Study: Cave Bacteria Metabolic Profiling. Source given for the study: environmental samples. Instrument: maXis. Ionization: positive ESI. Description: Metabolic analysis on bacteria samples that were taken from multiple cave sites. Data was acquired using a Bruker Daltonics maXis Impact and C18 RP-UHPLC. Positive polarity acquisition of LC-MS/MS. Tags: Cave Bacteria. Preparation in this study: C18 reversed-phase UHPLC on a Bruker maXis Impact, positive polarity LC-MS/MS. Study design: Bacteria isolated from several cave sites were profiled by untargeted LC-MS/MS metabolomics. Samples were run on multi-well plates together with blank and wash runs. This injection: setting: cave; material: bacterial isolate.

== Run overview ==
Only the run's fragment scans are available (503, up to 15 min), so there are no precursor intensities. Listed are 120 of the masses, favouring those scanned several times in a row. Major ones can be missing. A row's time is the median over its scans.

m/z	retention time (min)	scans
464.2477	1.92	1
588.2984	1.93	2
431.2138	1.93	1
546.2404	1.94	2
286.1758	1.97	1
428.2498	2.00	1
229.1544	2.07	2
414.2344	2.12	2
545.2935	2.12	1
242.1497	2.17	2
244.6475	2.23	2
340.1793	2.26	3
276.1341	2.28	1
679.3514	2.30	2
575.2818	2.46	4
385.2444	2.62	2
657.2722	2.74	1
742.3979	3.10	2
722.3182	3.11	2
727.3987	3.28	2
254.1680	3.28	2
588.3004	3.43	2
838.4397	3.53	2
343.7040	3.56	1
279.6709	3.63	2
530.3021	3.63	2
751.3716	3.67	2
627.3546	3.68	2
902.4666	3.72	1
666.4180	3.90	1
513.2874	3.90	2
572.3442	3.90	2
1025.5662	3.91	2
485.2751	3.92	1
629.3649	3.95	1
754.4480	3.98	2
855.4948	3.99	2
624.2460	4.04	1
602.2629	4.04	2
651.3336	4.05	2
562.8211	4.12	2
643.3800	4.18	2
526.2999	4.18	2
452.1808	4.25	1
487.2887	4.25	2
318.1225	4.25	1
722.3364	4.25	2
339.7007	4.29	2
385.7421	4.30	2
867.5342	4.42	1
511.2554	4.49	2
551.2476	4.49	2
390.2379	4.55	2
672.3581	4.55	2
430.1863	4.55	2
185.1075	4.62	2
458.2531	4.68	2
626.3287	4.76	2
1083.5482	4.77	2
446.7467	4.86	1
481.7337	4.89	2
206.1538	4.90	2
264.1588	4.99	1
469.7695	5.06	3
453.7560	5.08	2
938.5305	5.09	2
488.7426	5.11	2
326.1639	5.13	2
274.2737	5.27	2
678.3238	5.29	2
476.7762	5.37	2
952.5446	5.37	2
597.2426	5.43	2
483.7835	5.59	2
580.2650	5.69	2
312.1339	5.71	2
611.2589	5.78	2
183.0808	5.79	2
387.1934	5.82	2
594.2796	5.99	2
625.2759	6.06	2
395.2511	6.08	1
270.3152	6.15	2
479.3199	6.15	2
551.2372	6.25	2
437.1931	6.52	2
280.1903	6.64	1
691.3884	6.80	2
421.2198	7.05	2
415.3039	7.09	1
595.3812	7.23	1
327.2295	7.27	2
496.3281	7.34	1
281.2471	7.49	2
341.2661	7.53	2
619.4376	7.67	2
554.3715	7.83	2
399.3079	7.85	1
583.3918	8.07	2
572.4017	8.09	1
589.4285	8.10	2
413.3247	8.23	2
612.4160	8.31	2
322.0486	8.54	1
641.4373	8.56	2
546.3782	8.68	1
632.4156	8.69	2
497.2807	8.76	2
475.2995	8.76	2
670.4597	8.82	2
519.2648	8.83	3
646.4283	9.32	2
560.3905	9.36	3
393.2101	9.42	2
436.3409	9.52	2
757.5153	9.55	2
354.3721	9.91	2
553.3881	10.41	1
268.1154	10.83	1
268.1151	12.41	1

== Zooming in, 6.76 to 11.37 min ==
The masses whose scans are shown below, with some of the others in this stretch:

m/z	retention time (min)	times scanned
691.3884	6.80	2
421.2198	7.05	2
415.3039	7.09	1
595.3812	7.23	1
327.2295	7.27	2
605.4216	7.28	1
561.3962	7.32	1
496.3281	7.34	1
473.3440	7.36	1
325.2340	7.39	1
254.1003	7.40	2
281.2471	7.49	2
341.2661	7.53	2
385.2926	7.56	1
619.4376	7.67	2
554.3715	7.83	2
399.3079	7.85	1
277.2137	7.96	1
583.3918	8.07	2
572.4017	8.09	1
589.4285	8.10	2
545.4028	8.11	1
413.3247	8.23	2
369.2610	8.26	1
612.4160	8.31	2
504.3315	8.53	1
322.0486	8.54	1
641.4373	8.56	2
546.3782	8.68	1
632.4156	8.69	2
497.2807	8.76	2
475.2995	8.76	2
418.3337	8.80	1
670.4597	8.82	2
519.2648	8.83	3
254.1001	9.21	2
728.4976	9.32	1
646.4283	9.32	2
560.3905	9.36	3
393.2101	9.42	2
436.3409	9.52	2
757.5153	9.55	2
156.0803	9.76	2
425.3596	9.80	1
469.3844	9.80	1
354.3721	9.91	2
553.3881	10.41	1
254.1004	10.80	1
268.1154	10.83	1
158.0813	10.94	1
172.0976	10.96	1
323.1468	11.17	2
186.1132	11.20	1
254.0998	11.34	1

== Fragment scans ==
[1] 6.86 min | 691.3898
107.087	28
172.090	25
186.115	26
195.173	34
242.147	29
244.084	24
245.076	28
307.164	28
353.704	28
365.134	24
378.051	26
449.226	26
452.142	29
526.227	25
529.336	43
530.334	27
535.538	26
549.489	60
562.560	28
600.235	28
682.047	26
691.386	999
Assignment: Ion formula probably C32H60NaO14+. This ion alone may not settle the call.

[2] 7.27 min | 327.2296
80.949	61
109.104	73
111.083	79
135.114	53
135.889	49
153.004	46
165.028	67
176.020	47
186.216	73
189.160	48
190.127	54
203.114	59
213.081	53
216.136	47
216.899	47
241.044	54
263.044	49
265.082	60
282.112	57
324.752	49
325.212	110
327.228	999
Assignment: Ion formula probably C22H31O2+. A better scan would help confirm this.

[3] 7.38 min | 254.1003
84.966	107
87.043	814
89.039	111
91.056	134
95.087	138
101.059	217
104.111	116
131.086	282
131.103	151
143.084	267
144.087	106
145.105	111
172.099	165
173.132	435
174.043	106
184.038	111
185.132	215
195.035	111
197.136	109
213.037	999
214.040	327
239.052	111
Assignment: Fragments with one fitting formula: 95.087 C7H11+, 87.043 C4H7O2+.

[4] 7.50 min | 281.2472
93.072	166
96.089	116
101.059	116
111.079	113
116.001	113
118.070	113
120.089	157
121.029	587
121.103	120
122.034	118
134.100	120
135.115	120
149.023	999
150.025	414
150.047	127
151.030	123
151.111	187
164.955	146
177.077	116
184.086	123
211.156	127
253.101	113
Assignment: Ion formula probably C18H33O2+. A better scan would help confirm this. Much of the strong signal is not assigned to this ion.

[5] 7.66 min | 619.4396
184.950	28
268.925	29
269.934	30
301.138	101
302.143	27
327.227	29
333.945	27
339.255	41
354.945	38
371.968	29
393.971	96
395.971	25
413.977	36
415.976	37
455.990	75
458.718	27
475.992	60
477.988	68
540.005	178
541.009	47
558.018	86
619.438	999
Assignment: Ion formula probably C31H64NaO10+. This ion alone may not settle the call.

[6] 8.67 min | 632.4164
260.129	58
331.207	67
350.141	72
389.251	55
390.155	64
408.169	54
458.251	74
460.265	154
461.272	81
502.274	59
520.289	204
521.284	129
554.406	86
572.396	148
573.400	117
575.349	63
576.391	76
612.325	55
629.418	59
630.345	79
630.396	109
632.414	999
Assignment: Ion formula probably C34H59NNaO8+. A better scan would help confirm this.
Peak assignments:
- 632.414 C34H59NNaO8+ precursor
- 520.289 C26H43NNaO8+
- 502.274 C26H41NNaO7+
- 460.265 C24H39NNaO6+
- 458.251 C24H37NNaO6+
- 390.155 C18H25NNaO7+
- 260.129 C15H18NO3+

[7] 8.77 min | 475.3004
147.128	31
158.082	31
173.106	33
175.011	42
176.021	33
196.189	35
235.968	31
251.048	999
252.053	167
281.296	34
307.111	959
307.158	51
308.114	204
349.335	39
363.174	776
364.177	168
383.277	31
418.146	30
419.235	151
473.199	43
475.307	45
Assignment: Ion formula probably C28H44O4P+.
Peak assignments:
- 419.235 C24H36O4P+ loss of C4H8
- 363.174 C20H28O4P+
- 307.111 C16H20O4P+

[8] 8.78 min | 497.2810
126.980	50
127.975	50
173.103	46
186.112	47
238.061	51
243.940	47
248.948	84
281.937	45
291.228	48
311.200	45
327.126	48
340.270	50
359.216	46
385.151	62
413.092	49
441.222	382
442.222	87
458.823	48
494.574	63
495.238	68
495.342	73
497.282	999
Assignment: Ion formula probably C28H43NaO4P+. This ion alone may not settle the call.

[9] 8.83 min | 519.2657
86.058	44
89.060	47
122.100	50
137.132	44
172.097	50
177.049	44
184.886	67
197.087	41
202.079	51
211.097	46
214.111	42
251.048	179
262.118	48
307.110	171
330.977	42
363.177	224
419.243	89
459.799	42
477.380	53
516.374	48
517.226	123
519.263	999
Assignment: Fragments with one fitting formula: 89.060 C4H9O2+, 86.058 C4H8NO+.

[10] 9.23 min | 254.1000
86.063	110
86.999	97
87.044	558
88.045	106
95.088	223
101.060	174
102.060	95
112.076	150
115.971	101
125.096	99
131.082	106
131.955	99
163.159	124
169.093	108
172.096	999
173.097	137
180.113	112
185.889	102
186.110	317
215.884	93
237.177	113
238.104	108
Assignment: Fragments with one fitting formula: 87.044 C4H7O2+.

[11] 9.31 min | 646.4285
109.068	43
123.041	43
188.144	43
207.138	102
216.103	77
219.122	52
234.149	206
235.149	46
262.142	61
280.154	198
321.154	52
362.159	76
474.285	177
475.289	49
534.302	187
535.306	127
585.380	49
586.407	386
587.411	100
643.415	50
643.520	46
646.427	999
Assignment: Ion formula probably C35H61NNaO8+. A better scan would help confirm this.
Peak assignments:
- 646.427 C35H61NNaO8+ precursor
- 586.407 C33H57NNaO6+ loss of C2H4O2
- 585.380 C33H54NaO7+ loss of C2H7NO
- 534.302 C27H45NNaO8+
- 474.285 C25H41NNaO6+
- 362.159 C17H25NNaO6+
- 219.122 C10H19O5+
- 216.103 C13H14NO2+
- 188.144 C13H18N+
- 123.041 C5H8NaO2+

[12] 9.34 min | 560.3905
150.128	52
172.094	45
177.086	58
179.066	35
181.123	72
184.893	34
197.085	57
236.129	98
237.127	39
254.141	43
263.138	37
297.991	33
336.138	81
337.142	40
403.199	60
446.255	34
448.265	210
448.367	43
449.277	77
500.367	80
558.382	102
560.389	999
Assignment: Ion formula probably C31H55NNaO6+. A better scan would help confirm this.
Peak assignments:
- 500.367 C29H51NNaO4+ loss of C2H4O2
- 448.265 C23H39NNaO6+
- 446.255 C23H37NNaO6+
- 254.141 C13H20NO4+
- 236.129 C13H18NO3+
- 181.123 C11H17O2+
- 179.066 C8H12NaO3+
- 172.094 C6H15NNaO3+
- 150.128 C10H16N+

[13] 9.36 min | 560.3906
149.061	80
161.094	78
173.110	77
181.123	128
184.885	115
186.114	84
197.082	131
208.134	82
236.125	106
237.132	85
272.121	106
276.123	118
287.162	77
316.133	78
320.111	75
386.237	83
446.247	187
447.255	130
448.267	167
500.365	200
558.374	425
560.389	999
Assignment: Ion formula probably C31H55NNaO6+. A better scan would help confirm this.
Peak assignments:
- 560.389 C31H55NNaO6+ precursor
- 448.267 C23H39NNaO6+
- 446.247 C23H37NNaO6+
- 320.111 C14H19NNaO6+
- 237.132 C10H21O6+
- 236.125 C11H19NNaO3+
- 208.134 C12H18NO2+
- 197.082 C10H13O4+
- 186.114 C9H16NO3+
- 181.123 C11H17O2+
- 161.094 C9H14NaO+
- 149.061 C9H9O2+

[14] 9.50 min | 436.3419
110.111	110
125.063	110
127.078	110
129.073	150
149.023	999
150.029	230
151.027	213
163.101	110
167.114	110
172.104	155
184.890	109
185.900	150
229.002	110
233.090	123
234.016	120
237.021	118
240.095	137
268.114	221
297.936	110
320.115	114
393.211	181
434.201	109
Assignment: Ion formula probably C26H46NO4+. Much of the strong signal is not assigned to this ion.

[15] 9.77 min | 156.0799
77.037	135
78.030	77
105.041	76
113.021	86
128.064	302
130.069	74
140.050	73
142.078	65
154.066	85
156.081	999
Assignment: Ion C11H10N+, likely [M+H]+ of C11H9N; structure open.
Peak assignments:
- 156.081 C11H10N+ precursor
- 140.050 C10H6N+ loss of CH4
- 77.037 C6H5+ loss of C5H5N
Chance of each structure for C11H9N [M+H]+:
- 4-phenylpyridine, c1ccc(-c2ccncc2)cc1 43%
- 2-Phenylpyridine, c1ccc(-c2ccccn2)cc1 5%
- something else 52%

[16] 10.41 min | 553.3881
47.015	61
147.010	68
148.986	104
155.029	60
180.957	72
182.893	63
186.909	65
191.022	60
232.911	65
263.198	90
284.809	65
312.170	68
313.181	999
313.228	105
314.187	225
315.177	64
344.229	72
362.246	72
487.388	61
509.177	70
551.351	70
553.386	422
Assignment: Tentatively vitamin e succinate, Cc1c(C)c2c(c(C)c1OC(=O)CCC(=O)O)CCC(C)(CCCC(C)CCCC(C)CCCC(C)C)O2 or a related isomer (C33H54O5, [M+Na]+).
Peak assignments:
- 553.386 C33H54NaO5+ precursor
- 47.015 CH3O2+

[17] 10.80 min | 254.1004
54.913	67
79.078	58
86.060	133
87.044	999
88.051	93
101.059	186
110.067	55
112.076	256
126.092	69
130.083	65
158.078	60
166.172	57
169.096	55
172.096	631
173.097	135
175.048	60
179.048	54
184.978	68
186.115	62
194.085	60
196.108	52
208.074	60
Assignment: Ion C10H17NNaO5+, likely [M+Na]+ of C10H17NO5; structure open.
Peak assignments:
- 186.115 C9H16NO3+ loss of CHNaO2
- 158.078 C5H13NNaO3+ loss of C5H4O2
- 126.092 C7H12NO+
- 112.076 C6H10NO+
- 101.059 C5H9O2+
- 87.044 C4H7O2+
- 86.060 C4H8NO+
Chance of each structure for C10H17NO5 [M+Na]+:
- 2-[acetyl(2-acetyloxyethyl)amino]ethyl acetate, CC(=O)OCCN(CCOC(C)=O)C(C)=O 51%
- something else 49%

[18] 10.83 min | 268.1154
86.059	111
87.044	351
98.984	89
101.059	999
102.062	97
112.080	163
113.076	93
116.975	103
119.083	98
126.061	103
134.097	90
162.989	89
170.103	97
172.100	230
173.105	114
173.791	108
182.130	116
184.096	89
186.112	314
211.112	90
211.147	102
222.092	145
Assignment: Fragments with one fitting formula: 87.044 C4H7O2+, 86.059 C4H8NO+.

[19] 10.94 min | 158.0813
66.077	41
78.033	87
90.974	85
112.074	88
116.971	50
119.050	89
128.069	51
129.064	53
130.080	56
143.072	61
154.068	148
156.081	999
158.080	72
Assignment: Ion formula probably C7H12NO3+. A better scan would help confirm this. Much of the strong signal is not assigned to this ion.

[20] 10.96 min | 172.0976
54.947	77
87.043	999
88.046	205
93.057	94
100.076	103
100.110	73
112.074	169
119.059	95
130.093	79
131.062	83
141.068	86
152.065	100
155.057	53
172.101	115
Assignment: Ion C8H14NO3+, likely [M+H]+ of C8H13NO3; structure open. A better scan would help confirm this.
Peak assignments:
- 112.074 C6H10NO+ loss of C2H4O2
- 100.076 C5H10NO+ loss of C3H4O2
- 87.043 C4H7O2+ loss of C4H7NO

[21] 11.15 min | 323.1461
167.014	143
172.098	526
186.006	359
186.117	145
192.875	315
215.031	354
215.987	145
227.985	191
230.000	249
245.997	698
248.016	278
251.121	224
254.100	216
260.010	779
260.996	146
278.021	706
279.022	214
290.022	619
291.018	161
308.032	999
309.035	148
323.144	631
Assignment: Unknown.

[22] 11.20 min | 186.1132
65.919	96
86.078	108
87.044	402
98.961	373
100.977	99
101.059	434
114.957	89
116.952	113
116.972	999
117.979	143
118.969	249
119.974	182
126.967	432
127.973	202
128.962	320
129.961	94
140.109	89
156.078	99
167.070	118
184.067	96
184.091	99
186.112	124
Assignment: Likely inorganic or metal-containing ion. A better scan would help confirm this.

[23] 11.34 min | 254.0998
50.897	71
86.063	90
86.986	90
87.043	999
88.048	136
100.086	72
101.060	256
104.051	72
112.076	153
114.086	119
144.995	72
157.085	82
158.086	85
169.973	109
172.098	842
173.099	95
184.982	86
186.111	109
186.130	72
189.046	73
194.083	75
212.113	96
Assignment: [M+Na]+ of C10H17NO5; best candidate, uncertain: 2-[acetyl(2-acetyloxyethyl)amino]ethyl acetate, CC(=O)OCCN(CCOC(C)=O)C(C)=O.
Peak assignments:
- 194.083 C10H12NO3+
- 172.098 C8H14NO3+ loss of C2H3NaO2
- 112.076 C6H10NO+
- 104.051 C7H6N+
- 101.060 C5H9O2+
- 87.043 C4H7O2+
Chance of each structure for C10H17NO5 [M+Na]+:
- 2-[acetyl(2-acetyloxyethyl)amino]ethyl acetate, CC(=O)OCCN(CCOC(C)=O)C(C)=O 59%
- something else 41%

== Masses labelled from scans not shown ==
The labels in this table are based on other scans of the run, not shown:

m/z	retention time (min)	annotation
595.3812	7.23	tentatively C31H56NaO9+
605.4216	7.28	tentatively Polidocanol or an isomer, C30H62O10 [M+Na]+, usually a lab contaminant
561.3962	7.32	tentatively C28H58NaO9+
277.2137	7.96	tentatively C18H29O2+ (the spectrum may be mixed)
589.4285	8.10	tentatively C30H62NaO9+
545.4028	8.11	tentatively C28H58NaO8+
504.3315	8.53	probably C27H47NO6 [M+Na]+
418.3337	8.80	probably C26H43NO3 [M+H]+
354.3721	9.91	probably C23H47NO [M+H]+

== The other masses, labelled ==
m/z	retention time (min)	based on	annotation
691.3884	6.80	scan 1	tentatively C32H60NaO14+
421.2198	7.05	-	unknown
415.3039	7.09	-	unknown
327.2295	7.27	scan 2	tentatively C22H31O2+
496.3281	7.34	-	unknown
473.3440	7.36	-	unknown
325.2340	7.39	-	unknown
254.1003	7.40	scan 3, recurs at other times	unknown (perhaps background, or a peak's tail)
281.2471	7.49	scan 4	tentatively C18H33O2+ (the spectrum may be mixed)
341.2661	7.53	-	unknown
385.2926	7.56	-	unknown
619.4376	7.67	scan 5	tentatively C31H64NaO10+
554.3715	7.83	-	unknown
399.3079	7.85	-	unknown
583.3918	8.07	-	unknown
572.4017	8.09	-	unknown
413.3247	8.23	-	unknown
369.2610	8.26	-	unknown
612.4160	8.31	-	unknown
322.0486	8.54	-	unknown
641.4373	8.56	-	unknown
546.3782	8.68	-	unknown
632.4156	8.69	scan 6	tentatively C34H59NNaO8+
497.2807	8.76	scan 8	tentatively C28H43NaO4P+
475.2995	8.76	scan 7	tentatively C28H44O4P+
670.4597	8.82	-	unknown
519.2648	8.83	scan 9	unknown
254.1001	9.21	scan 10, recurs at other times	unknown (perhaps background, or a peak's tail)
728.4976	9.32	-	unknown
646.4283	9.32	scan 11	tentatively C35H61NNaO8+
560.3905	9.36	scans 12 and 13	tentatively C31H55NNaO6+
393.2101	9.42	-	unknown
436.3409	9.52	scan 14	tentatively C26H46NO4+ (the spectrum may be mixed)
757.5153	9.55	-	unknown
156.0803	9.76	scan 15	probably C11H9N [M+H]+
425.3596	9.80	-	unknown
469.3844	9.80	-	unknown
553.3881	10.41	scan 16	tentatively vitamin e succinate or an isomer, C33H54O5 [M+Na]+
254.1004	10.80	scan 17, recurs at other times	probably C10H17NO5 [M+Na]+ (perhaps background, or a peak's tail)
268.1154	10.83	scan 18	unknown
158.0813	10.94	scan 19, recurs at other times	tentatively C7H12NO3+ (the spectrum may be mixed) (perhaps background, or a peak's tail)
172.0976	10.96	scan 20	probably C8H13NO3 [M+H]+
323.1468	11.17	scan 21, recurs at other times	unknown (perhaps background, or a peak's tail)
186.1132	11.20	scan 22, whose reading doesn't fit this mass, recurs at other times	unknown (perhaps background, or a peak's tail)
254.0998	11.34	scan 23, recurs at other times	tentatively 2-[acetyl(2-acetyloxyethyl)amino]ethyl acetate, C10H17NO5 [M+Na]+, usually a lab contaminant (perhaps background, or a peak's tail)